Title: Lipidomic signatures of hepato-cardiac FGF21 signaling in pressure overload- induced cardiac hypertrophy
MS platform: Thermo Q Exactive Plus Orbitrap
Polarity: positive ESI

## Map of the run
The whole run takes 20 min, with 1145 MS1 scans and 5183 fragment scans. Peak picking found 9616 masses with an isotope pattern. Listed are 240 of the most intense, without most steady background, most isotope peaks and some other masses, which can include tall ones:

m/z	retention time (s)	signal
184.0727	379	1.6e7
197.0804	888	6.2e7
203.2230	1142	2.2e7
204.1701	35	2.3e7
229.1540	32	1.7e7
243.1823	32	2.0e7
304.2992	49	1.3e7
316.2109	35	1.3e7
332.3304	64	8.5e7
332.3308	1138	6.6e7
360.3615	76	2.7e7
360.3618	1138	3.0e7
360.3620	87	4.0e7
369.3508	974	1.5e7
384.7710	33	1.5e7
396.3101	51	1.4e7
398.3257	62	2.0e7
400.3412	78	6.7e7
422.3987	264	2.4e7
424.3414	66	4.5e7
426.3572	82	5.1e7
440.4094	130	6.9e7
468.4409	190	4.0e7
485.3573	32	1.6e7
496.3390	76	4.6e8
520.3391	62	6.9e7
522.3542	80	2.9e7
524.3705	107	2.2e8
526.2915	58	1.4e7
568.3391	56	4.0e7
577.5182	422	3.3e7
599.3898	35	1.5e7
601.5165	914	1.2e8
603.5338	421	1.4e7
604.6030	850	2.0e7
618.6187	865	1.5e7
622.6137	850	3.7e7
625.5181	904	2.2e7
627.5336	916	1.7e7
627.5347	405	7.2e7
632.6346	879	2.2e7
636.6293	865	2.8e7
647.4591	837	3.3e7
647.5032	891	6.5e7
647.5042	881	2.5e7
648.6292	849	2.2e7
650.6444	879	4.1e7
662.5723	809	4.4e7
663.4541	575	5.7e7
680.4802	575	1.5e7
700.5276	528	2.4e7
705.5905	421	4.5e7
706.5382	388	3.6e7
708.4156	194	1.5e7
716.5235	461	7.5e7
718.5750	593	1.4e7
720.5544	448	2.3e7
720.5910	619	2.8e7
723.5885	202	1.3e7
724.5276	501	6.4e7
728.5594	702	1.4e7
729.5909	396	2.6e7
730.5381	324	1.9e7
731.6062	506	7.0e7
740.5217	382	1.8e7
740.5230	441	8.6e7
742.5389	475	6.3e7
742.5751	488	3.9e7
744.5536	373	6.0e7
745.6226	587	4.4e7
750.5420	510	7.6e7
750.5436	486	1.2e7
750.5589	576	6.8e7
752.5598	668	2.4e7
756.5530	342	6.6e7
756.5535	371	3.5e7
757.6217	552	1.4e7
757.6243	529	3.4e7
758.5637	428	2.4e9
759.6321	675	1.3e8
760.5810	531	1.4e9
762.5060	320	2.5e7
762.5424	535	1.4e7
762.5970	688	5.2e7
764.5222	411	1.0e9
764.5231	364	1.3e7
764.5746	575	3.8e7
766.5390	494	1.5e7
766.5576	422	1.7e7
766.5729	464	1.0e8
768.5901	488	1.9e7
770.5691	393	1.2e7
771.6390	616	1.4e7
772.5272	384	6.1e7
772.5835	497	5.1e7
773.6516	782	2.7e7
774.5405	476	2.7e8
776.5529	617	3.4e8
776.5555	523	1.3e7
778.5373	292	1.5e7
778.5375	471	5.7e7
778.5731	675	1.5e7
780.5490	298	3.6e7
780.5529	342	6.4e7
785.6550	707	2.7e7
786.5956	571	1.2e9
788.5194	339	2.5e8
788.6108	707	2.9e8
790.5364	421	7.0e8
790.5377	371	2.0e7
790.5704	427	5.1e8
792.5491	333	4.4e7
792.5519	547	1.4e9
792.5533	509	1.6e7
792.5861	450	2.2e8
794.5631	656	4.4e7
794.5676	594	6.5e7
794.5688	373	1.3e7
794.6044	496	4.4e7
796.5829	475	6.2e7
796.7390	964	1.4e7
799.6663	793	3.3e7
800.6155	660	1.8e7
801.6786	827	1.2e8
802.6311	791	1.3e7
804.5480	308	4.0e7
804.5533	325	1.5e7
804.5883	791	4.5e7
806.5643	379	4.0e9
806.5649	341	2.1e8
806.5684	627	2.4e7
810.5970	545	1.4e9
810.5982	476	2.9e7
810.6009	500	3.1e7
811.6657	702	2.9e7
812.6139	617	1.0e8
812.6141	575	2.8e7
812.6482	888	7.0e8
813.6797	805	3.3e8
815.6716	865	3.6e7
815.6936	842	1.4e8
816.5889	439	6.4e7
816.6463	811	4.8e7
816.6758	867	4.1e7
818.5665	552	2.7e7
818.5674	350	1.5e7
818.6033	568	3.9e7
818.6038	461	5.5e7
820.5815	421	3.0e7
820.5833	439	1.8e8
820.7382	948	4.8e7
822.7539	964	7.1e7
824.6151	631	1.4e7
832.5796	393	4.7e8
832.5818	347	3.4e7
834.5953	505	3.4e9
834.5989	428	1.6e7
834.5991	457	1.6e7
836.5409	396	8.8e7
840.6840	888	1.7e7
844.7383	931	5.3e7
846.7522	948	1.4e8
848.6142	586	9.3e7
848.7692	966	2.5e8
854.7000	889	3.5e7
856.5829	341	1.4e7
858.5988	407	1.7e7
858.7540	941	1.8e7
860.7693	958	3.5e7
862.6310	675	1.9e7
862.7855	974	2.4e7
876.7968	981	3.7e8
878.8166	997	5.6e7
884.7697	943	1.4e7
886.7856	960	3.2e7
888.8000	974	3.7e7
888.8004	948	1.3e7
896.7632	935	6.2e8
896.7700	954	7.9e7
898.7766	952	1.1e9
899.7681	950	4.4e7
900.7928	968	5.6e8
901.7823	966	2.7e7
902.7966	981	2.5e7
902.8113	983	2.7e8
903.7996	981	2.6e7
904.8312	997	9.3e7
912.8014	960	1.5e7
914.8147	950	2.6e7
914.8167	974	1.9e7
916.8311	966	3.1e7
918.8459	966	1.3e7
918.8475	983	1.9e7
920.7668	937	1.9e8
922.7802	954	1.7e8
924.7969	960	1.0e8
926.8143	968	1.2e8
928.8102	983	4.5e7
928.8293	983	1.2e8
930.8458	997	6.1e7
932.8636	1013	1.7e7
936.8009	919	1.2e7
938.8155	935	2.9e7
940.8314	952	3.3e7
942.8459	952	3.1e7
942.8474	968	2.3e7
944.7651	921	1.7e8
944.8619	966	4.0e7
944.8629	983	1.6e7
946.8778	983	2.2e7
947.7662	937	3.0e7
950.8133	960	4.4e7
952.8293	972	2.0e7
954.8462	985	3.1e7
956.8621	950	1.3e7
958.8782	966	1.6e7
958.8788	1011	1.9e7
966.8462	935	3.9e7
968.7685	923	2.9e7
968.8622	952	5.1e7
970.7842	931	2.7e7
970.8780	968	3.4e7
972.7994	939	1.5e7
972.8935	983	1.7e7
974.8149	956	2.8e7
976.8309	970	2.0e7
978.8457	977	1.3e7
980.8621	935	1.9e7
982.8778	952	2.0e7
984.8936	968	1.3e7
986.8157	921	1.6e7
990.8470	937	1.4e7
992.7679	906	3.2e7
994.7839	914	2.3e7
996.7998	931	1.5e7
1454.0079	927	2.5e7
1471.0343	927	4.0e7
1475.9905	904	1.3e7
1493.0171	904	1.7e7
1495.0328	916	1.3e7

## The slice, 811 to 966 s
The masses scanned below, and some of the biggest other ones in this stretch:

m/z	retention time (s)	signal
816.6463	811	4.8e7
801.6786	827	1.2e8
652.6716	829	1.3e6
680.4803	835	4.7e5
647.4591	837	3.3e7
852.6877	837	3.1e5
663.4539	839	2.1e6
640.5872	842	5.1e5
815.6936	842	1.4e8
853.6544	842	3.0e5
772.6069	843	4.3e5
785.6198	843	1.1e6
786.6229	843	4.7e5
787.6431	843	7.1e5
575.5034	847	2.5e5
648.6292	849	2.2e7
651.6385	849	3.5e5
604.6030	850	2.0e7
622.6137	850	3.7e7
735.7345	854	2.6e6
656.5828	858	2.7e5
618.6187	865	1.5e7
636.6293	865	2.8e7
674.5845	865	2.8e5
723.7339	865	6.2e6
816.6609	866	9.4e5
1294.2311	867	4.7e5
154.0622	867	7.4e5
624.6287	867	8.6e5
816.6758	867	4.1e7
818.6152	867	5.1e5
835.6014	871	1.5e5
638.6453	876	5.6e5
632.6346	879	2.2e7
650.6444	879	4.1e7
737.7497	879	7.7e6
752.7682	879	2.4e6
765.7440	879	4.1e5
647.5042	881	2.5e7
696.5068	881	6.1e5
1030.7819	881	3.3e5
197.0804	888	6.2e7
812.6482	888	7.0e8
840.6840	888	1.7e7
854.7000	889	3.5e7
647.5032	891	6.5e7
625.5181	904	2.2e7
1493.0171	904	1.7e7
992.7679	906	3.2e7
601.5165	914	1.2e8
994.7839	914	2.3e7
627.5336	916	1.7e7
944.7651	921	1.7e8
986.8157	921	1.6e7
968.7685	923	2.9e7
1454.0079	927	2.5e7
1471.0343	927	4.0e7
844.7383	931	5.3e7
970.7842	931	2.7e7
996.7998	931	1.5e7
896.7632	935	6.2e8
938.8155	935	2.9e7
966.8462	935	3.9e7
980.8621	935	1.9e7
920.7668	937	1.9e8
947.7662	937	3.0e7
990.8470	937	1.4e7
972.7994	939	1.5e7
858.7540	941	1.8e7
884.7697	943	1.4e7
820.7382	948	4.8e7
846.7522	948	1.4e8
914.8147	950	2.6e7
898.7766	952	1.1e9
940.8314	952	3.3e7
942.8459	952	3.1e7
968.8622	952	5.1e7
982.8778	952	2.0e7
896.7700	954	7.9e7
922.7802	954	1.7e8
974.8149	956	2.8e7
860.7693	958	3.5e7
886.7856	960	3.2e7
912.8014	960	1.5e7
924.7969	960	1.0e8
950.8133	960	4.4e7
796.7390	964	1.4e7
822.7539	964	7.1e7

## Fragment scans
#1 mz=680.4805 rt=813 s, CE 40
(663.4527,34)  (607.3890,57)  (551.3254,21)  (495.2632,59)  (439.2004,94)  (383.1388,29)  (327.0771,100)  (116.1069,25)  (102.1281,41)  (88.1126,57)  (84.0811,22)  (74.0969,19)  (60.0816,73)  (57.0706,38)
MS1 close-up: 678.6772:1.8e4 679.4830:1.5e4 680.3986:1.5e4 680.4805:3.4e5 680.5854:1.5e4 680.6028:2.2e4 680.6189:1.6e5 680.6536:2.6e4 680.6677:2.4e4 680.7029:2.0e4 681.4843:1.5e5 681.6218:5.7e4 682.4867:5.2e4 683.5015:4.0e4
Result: Composition C42H67NO4P+; not identified further. This ion alone may not settle the call. Confidence 0.92.
Fragment ions: 57.0706: C4H9+; 327.0771: C18H16O4P+; 607.3890: C38H56O4P+ (C4H11N lost); 663.4527: C42H64O4P+ (NH3 lost)

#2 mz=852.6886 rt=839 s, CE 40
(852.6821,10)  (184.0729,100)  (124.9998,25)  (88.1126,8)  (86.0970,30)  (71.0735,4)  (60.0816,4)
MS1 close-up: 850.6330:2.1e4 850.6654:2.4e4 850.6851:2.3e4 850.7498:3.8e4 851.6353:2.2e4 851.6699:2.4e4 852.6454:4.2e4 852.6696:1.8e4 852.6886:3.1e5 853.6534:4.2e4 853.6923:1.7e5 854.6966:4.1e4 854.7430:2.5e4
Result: Low-mass fragments fit 88.1126 C5H14N+, 86.0970 C5H12N+. No confident formula. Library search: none.

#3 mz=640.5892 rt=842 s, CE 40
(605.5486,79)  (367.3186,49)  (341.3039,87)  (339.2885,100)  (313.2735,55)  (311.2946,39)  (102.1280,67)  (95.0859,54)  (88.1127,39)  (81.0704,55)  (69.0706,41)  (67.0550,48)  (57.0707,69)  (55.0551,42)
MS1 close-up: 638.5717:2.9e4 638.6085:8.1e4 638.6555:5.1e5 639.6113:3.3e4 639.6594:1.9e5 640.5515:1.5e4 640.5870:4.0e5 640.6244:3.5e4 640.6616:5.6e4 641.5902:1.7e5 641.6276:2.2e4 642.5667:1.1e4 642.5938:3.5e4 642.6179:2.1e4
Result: Tentative composition C39H78NO5+. Confidence 0.74. Class: Glycerolipids.
Fragment ions: 55.0551: C4H7+; 57.0707: C4H9+; 67.0550: C5H7+; 69.0706: C5H9+; 81.0704: C6H9+; 95.0859: C7H11+; 311.2946: C20H39O2+; 313.2735: C19H37O3+; 339.2885: C21H39O3+; 341.3039: C21H41O3+; 605.5486: C39H73O4+ (H2O + NH3 lost)

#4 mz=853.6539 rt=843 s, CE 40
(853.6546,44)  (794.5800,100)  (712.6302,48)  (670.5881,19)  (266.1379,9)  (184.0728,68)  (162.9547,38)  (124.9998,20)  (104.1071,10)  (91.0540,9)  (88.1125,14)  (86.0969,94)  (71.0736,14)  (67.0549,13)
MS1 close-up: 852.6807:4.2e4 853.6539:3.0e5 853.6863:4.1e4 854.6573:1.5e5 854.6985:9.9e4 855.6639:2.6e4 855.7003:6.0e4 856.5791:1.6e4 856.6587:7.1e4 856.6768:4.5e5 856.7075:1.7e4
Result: Tentative composition C49H91NO8P+. The selected precursor is its M+1 isotope peak. Confidence 0.81.

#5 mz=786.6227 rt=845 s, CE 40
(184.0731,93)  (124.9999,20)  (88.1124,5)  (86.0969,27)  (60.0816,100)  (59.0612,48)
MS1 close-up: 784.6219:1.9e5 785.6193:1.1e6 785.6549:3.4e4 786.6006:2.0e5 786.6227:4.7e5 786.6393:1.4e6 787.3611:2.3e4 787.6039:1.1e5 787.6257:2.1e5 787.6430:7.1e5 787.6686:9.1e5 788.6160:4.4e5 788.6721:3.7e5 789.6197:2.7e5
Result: Low-mass fragments fit 86.0969 C5H12N+, 60.0816 C3H10N+, 59.0612 C2H7N2+. No confident formula. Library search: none. The spectrum may be mixed.

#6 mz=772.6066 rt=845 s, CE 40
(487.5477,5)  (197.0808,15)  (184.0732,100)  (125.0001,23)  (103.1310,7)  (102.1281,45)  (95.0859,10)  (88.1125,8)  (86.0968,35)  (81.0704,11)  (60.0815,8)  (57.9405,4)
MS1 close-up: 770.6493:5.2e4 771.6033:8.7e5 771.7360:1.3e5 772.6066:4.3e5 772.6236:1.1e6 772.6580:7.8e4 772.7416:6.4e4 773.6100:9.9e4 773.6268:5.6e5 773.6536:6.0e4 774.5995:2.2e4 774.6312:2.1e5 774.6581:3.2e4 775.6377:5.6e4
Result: Low-mass fragments fit 102.1281 C6H16N+, 95.0859 C7H11+, 88.1125 C5H14N+, 86.0968 C5H12N+, 81.0704 C6H9+, 60.0815 C3H10N+. No confident formula. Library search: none. The spectrum may be mixed.

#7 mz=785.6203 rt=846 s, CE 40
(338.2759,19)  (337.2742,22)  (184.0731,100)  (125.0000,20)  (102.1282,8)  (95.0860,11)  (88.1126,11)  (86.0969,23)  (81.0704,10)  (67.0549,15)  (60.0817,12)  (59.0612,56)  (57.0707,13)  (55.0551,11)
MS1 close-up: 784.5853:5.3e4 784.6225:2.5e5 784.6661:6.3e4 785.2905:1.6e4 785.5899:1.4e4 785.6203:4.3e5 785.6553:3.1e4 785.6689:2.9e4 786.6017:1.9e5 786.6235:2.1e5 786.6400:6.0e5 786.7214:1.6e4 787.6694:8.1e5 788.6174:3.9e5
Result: Probably PE O-40:3, C45H86NO7P, as [M+H]+. The selected precursor is its M+1 isotope peak. Confidence 0.70.

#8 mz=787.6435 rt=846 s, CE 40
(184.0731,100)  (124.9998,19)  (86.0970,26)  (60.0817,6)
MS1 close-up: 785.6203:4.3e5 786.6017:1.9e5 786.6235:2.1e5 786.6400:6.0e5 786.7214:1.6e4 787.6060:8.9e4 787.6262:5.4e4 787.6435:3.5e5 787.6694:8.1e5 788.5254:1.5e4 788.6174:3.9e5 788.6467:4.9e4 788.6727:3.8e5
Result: Low-mass fragments fit 86.0970 C5H12N+, 60.0817 C3H10N+. No confident formula. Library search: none. The spectrum may be mixed.

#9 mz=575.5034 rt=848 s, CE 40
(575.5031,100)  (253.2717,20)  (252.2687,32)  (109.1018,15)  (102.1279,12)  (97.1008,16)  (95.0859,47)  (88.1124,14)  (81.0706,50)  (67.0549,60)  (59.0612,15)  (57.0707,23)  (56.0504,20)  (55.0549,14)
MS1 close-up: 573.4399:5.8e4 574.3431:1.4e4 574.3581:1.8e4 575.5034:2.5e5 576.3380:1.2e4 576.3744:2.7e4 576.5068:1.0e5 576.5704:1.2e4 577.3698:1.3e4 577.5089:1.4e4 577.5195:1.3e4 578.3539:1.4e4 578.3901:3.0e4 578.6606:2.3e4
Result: Tentative composition C37H67O4+. This spectrum alone may not be enough to confirm it. Confidence 0.64.
Fragment ions: 55.0549: C4H7+; 57.0707: C4H9+; 67.0549: C5H7+; 81.0706: C6H9+; 95.0859: C7H11+; 97.1008: C7H13+; 109.1018: C8H13+; 575.5031: C37H67O4+ precursor

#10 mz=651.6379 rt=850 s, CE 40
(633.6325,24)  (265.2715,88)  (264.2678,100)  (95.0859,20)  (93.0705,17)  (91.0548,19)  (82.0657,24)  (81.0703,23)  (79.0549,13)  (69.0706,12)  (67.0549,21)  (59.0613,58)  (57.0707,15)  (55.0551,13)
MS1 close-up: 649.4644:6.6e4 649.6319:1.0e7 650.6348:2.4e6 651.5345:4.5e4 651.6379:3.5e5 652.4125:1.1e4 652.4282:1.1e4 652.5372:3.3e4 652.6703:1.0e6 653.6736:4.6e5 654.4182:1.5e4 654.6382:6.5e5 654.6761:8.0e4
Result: Ion C41H83N2O3+, likely [M+H]+ of C41H82N2O3; structure open. This scan alone may not settle the call. Confidence 0.86.
Fragment ions: 55.0551: C4H7+; 57.0707: C4H9+; 59.0613: C2H7N2+; 67.0549: C5H7+; 69.0706: C5H9+; 79.0549: C6H7+; 81.0703: C6H9+; 82.0657: C5H8N+; 91.0548: C7H7+; 93.0705: C7H9+; 95.0859: C7H11+; 264.2678: C18H34N+; 633.6325: C41H81N2O2+ (H2O lost)
Ranked candidates for C41H82N2O3 [M+H]+: CCCCCCCCCCCCCC=CC(O)C(CO)NC(=O)CCCCCCCCCCCCCCCCCCCCCCN (in silico) 0.10; other 0.90

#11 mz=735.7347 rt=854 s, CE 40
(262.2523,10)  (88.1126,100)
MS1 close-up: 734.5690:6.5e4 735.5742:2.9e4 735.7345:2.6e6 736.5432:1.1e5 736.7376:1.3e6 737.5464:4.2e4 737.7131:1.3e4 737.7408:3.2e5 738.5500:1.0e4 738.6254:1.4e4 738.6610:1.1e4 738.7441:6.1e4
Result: Low-mass fragments fit 88.1126 C5H14N+. Tentative formulas, best first: C47H95N2O3+, score 0.22. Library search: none.

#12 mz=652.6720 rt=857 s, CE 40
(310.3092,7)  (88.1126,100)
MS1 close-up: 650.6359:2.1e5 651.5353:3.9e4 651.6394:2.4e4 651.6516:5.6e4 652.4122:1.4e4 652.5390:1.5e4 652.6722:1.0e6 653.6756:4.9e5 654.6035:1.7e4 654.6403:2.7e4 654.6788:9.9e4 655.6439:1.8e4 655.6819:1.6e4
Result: Low-mass fragments fit 88.1126 C5H14N+. Tentative formulas, best first: C46H86N+, score 0.26. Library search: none.

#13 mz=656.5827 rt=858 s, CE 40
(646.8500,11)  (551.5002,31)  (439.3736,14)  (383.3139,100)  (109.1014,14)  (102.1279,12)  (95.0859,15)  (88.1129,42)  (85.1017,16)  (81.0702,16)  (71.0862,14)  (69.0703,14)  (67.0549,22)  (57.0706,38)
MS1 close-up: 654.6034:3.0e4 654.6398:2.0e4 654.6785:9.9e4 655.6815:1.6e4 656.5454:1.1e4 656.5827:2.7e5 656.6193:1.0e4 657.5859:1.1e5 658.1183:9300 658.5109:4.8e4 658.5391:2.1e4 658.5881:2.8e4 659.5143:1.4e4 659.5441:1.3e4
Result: Composition C39H78NO6+; not identified further. Confidence 1.00. Class: Glycerolipids.
Fragment ions: 57.0706: C4H9+; 67.0549: C5H7+; 69.0703: C5H9+; 71.0862: C5H11+; 81.0702: C6H9+; 85.1017: C6H13+; 95.0859: C7H11+; 109.1014: C8H13+

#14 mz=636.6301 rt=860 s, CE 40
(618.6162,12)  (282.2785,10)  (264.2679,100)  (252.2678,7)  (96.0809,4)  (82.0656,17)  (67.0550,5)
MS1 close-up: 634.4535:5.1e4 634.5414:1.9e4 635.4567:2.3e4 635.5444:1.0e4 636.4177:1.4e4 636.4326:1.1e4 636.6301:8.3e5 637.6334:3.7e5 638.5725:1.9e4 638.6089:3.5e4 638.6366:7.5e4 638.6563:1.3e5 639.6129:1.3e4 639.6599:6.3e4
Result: Cer 18:1;O2/23:0, C41H81NO3, [M+H]+; ceramide by its class-specific fragments.
Fragment ions: 67.0550: C5H7+; 82.0656: C5H8N+; 96.0809: C6H10N+; 252.2678: C17H34N+; 264.2679: C18H34N+; 282.2785: C18H36NO+; 618.6162: C41H80NO2+ (H2O lost)

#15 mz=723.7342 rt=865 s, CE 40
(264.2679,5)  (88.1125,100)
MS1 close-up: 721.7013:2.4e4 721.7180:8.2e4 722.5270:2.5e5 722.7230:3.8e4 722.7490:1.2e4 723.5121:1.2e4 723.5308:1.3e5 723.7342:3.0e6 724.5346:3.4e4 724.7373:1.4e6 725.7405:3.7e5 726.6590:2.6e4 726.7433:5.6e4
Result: A weak lead: Cer 46:1;O2, C46H91NO3, [M+NH4]+. This scan alone may not settle the call. Confidence 0.65.
Fragment ions: 88.1125: C5H14N+; 264.2679: C18H34N+

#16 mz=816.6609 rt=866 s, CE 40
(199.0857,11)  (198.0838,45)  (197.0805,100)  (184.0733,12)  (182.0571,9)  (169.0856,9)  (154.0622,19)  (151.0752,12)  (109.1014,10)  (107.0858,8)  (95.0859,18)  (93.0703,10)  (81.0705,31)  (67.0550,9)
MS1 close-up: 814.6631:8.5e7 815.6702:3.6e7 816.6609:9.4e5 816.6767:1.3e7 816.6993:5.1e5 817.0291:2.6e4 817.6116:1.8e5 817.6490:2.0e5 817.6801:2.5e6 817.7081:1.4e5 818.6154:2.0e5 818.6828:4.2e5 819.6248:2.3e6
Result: Low-mass fragments fit 109.1014 C8H13+, 107.0858 C8H11+, 95.0859 C7H11+, 93.0703 C7H9+, 81.0705 C6H9+, 67.0550 C5H7+. No confident formula. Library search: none. The spectrum may be mixed.

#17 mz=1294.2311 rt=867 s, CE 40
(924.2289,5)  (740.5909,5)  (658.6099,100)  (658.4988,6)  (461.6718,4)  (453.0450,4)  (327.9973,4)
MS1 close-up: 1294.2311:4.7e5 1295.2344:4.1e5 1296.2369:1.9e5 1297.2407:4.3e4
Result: Tentative composition C82H162N2NaO6+. This ion alone may not settle the call. Some main peaks are unassigned, so the spectrum may be mixed.

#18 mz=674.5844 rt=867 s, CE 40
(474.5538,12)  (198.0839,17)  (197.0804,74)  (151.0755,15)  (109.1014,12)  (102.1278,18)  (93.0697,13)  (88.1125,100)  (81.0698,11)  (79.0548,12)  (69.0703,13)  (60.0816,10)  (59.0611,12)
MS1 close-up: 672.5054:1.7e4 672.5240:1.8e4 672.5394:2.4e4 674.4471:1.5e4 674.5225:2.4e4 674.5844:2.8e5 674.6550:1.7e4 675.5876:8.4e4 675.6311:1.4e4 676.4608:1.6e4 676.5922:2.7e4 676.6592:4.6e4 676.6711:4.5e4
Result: Appears at about the same time as scan 14, and together they fit one molecule, C41H81NO3, as [M+H]+ there and [M+K]+ here. A weak lead: Cer 41:1;O2, C41H81NO3, [M+K]+. This ion alone may not settle the call. Confidence 0.52.
Fragment ions: 60.0816: C3H10N+; 69.0703: C5H9+; 79.0548: C6H7+; 81.0698: C6H9+; 88.1125: C5H14N+; 93.0697: C7H9+; 102.1278: C6H16N+; 109.1014: C8H13+; 151.0755: C9H11O2+

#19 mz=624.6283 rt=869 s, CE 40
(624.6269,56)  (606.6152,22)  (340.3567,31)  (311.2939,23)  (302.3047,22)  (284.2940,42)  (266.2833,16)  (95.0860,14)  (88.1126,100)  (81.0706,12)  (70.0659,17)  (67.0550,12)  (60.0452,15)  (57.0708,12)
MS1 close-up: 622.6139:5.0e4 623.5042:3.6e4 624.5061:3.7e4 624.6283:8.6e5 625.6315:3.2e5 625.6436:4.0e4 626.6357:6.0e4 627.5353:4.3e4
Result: Probably Cer 40:0;O2, C40H81NO3, as [M+H]+. This scan alone may not settle the call. Confidence 0.88.
Fragment ions: 57.0708: C4H9+; 60.0452: C2H6NO+; 67.0550: C5H7+; 70.0659: C4H8N+; 81.0706: C6H9+; 88.1126: C5H14N+; 95.0860: C7H11+; 266.2833: C18H36N+; 284.2940: C18H38NO+; 302.3047: C18H40NO2+; 311.2939: C20H39O2+; 340.3567: C22H46NO+; 624.6269: C40H82NO3+ precursor

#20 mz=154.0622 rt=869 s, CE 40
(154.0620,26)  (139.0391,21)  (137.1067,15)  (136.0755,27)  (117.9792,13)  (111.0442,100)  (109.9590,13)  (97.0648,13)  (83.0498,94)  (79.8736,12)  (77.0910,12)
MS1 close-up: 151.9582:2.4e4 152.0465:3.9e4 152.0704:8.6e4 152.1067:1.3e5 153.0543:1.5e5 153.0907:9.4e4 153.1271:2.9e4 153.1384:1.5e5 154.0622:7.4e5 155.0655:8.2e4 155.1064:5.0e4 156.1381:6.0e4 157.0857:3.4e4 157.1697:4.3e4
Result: Tentative composition C6H8N3O2+.

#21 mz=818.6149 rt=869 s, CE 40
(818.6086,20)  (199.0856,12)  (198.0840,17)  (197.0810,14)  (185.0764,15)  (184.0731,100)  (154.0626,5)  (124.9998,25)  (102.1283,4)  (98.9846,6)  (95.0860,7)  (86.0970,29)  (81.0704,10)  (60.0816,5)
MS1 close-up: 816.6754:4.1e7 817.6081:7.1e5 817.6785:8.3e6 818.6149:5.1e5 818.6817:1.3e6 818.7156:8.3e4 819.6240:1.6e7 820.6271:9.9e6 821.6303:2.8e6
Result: Low-mass fragments fit 95.0860 C7H11+, 86.0970 C5H12N+, 81.0704 C6H9+, 60.0816 C3H10N+. No confident formula. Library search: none. The spectrum may be mixed.

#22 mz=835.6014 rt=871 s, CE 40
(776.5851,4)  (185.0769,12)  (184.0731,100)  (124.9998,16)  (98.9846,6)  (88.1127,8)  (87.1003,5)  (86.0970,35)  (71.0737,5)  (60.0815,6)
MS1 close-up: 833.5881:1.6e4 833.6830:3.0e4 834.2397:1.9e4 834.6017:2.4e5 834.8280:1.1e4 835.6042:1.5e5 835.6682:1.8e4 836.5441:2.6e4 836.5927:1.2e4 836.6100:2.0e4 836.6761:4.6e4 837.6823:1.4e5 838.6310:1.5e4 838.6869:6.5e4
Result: Lipid PC 40:6 (C48H84NO8P, [M+H]+); chains and positions are not fixed. The selected precursor is its M+1 isotope peak. Confidence 0.92.

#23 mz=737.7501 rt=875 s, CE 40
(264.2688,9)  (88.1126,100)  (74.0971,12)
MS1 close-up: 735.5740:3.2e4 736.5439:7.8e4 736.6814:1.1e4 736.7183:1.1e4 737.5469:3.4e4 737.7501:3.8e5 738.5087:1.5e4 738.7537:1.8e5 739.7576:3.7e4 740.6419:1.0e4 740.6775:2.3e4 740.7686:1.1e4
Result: Low-mass fragments fit 88.1126 C5H14N+, 74.0971 C4H12N+. Tentative formulas, best first: C47H97N2O3+, score 0.42. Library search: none.

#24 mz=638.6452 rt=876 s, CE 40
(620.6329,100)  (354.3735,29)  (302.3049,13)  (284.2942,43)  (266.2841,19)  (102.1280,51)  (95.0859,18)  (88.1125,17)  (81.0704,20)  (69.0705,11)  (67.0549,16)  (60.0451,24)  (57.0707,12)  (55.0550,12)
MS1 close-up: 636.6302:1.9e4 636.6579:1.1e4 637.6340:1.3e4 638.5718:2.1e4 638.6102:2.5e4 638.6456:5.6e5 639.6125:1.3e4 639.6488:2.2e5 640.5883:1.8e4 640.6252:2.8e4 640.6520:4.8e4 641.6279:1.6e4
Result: A weak lead: Cer 41:0;O2, C41H83NO3, [M+H]+. Confidence 0.59.
Fragment ions: 55.0550: C4H7+; 57.0707: C4H9+; 60.0451: C2H6NO+; 67.0549: C5H7+; 69.0705: C5H9+; 81.0704: C6H9+; 88.1125: C5H14N+; 95.0859: C7H11+; 102.1280: C6H16N+; 266.2841: C18H36N+; 284.2942: C18H38NO+; 302.3049: C18H40NO2+; 354.3735: C23H48NO+; 620.6329: C41H82NO2+ (H2O lost)

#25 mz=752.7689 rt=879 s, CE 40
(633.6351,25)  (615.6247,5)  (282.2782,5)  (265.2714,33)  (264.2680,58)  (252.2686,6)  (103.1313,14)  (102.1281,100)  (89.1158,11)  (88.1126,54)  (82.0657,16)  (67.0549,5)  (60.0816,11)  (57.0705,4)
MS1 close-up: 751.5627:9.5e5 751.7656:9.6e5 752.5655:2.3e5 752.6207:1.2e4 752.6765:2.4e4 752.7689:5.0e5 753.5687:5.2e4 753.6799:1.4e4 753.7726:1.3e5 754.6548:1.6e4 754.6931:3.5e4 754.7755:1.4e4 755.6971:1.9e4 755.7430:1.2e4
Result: Low-mass fragments fit 102.1281 C6H16N+, 88.1126 C5H14N+, 82.0657 C5H8N+, 60.0816 C3H10N+. No confident formula. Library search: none.

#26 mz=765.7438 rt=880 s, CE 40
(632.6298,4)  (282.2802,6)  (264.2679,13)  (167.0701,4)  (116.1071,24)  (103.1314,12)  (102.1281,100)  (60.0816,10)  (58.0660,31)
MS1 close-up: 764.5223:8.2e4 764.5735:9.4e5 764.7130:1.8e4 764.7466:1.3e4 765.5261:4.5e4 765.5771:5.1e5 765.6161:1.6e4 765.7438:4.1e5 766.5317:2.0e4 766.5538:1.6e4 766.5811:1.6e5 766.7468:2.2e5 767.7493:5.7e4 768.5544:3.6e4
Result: Low-mass fragments fit 102.1281 C6H16N+, 60.0816 C3H10N+, 58.0660 C3H8N+. No confident formula. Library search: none. The spectrum may be mixed.

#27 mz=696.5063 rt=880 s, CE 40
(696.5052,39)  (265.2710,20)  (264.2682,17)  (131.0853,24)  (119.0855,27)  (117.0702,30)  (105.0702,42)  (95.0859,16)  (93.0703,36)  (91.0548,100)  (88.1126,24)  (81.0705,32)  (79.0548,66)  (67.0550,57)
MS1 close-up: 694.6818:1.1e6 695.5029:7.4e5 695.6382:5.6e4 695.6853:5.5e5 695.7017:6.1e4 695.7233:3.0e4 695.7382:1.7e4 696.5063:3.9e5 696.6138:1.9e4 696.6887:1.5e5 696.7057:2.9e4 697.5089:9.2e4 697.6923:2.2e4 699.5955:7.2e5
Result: Low-mass fragments fit 131.0853 C10H11+, 119.0855 C9H11+, 117.0702 C9H9+, 105.0702 C8H9+, 95.0859 C7H11+, 93.0703 C7H9+, 91.0548 C7H7+, 88.1126 C5H14N+, 81.0705 C6H9+, 79.0548 C6H7+, 67.0550 C5H7+. Tentative formulas, best first: C39H70NO9+, score 0.32. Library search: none.

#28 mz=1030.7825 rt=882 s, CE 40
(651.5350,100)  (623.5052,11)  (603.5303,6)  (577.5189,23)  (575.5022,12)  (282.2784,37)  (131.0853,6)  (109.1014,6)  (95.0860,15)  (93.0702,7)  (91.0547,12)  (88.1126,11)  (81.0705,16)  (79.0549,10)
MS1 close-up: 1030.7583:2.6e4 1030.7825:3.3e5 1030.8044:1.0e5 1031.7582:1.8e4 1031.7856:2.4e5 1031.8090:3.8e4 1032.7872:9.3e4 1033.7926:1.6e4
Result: [M+H]+ of C61H108NO9P; a weak lead is CCC=CCC=CCC=CCC=CCC=CCC=CCCCCCCCCCCCCCCCCC(=O)OCC(COP(=O)(O)OCCNC(=O)CCCCCCCCCCCCCCC)OC(=O)CCC or something close to it. Confidence 0.51.
Fragment ions: 79.0549: C6H7+; 81.0705: C6H9+; 88.1126: C5H14N+; 91.0547: C7H7+; 93.0702: C7H9+; 95.0860: C7H11+; 109.1014: C8H13+; 131.0853: C10H11+; 282.2784: C18H36NO+; 575.5022: C37H67O4+; 577.5189: C37H69O4+

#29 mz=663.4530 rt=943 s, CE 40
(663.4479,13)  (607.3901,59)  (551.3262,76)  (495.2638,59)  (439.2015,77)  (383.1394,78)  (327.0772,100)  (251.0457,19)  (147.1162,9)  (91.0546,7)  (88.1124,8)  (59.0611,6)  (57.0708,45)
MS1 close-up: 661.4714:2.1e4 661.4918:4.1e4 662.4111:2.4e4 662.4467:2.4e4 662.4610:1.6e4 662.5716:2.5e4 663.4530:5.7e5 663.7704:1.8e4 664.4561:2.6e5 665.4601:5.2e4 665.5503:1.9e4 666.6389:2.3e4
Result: Tentative composition C42H64O4P+. This spectrum alone may not be enough to confirm it. Confidence 0.83.
Fragment ions: 57.0708: C4H9+; 91.0546: C7H7+; 327.0772: C18H16O4P+; 383.1394: C22H24O4P+; 607.3901: C38H56O4P+ (C4H8 lost); 663.4479: C42H64O4P+ precursor

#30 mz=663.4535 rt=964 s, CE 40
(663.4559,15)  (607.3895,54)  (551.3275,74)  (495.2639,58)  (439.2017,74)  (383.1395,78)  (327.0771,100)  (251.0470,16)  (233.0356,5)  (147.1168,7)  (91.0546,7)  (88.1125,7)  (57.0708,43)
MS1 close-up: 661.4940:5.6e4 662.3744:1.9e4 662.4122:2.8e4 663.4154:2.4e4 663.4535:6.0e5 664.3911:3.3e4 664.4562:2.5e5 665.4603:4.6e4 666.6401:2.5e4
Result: Low-mass fragments fit 147.1168 C11H15+, 91.0546 C7H7+, 88.1125 C5H14N+, 57.0708 C4H9+. No confident formula. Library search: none.

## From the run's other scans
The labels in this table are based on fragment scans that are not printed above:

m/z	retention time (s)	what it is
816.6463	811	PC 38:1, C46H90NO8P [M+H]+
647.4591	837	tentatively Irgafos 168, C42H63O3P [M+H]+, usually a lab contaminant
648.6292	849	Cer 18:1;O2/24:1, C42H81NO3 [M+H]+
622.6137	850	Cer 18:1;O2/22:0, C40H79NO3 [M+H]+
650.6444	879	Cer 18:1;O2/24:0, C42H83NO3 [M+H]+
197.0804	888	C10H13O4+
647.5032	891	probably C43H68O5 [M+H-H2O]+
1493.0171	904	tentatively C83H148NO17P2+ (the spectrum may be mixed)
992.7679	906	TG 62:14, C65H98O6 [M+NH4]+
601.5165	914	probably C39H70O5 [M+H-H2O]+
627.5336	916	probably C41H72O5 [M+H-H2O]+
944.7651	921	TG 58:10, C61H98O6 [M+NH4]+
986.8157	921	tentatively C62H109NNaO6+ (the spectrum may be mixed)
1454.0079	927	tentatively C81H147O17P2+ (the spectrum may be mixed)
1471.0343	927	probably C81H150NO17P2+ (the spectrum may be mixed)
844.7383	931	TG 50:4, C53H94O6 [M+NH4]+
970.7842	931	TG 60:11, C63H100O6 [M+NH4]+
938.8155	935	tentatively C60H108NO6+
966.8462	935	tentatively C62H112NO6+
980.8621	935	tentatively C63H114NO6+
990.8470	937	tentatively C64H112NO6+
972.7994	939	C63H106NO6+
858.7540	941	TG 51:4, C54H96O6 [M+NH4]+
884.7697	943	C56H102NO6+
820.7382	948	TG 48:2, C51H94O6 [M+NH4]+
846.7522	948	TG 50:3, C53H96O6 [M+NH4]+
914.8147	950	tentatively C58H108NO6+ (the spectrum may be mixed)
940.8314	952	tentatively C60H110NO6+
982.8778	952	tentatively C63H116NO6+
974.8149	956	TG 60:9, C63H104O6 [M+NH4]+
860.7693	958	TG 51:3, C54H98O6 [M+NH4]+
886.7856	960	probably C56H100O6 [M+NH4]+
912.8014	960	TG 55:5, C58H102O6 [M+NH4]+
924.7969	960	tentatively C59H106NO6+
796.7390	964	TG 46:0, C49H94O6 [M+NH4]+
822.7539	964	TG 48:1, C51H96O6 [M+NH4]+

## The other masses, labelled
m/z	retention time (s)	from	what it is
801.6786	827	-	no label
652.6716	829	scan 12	no label
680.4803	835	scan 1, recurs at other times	probably C42H67NO4P+ (perhaps background, or a peak's tail)
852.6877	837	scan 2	no label
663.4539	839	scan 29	tentatively C42H64O4P+
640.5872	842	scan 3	tentatively C39H78NO5+
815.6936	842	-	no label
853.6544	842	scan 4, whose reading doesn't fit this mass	no label
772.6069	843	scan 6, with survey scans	probably an isotope peak of 771.6033
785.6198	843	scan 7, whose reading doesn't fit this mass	no label
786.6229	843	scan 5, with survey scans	probably an isotope peak of 785.6198
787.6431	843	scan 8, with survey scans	probably an isotope peak of 786.6395
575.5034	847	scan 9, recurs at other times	tentatively C37H67O4+ (perhaps background, or a peak's tail)
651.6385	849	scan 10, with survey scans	probably an isotope peak of 648.6292, and not the ion that its scan alone suggests
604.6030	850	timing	probably [M+H-H2O]+ of the molecule that gives 622.6137 (Cer 18:1;O2/22:0)
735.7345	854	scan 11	no label
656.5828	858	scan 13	C39H78NO6+
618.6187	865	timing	probably [M+H-H2O]+ of the molecule that gives 636.6293 (Cer 18:1;O2/23:0)
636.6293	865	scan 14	Cer 18:1;O2/23:0, C41H81NO3 [M+H]+
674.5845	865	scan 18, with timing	probably [M+K]+ of the molecule that gives 636.6293 (Cer 18:1;O2/23:0)
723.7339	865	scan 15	tentatively Cer 46:1;O2, C46H91NO3 [M+NH4]+
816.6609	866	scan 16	no label
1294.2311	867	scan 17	tentatively C82H162N2NaO6+ (the spectrum may be mixed)
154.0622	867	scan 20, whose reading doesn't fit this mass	no label
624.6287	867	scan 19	likely Cer 40:0;O2, C40H81NO3 [M+H]+
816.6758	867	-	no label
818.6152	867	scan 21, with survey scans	probably an isotope peak of 817.6094
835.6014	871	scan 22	perhaps an isotope peak of C48H85NO8P+
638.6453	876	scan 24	tentatively Cer 41:0;O2, C41H83NO3 [M+H]+
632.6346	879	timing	probably [M+H-H2O]+ of the molecule that gives 650.6444 (Cer 18:1;O2/24:0)
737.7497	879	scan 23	no label
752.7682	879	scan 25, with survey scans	probably an isotope peak of 751.7650
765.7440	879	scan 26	no label
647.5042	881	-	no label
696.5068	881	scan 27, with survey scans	probably an isotope peak of 695.5034
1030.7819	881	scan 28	tentatively CCC=CCC=CCC=CCC=CCC=CCC=CCCCCCCCCCCCCCCCCC(=O)OCC(COP(=O)(O)OCCNC(=O)CCCCCCCCCCCCCCC)OC(=O)CCC or an isomer, C61H108NO9P [M+H]+
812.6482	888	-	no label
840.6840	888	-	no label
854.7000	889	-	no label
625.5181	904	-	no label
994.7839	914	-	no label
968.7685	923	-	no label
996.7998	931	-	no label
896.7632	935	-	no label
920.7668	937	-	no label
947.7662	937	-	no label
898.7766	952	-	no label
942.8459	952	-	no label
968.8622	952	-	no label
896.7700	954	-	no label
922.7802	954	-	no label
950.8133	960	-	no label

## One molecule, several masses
- At 850 s, 2 masses probably come from one molecule, Cer 18:1;O2/22:0 (C40H79NO3): 622.6137 [M+H]+ and 604.6030 [M+H-H2O]+.
- At 865 s, 3 masses probably come from one molecule, Cer 18:1;O2/23:0 (C41H81NO3): 636.6293 [M+H]+, 674.5845 [M+K]+ and 618.6187 [M+H-H2O]+.
- At 879 s, 2 masses probably come from one molecule, Cer 18:1;O2/24:0 (C42H83NO3): 650.6444 [M+H]+ and 632.6346 [M+H-H2O]+.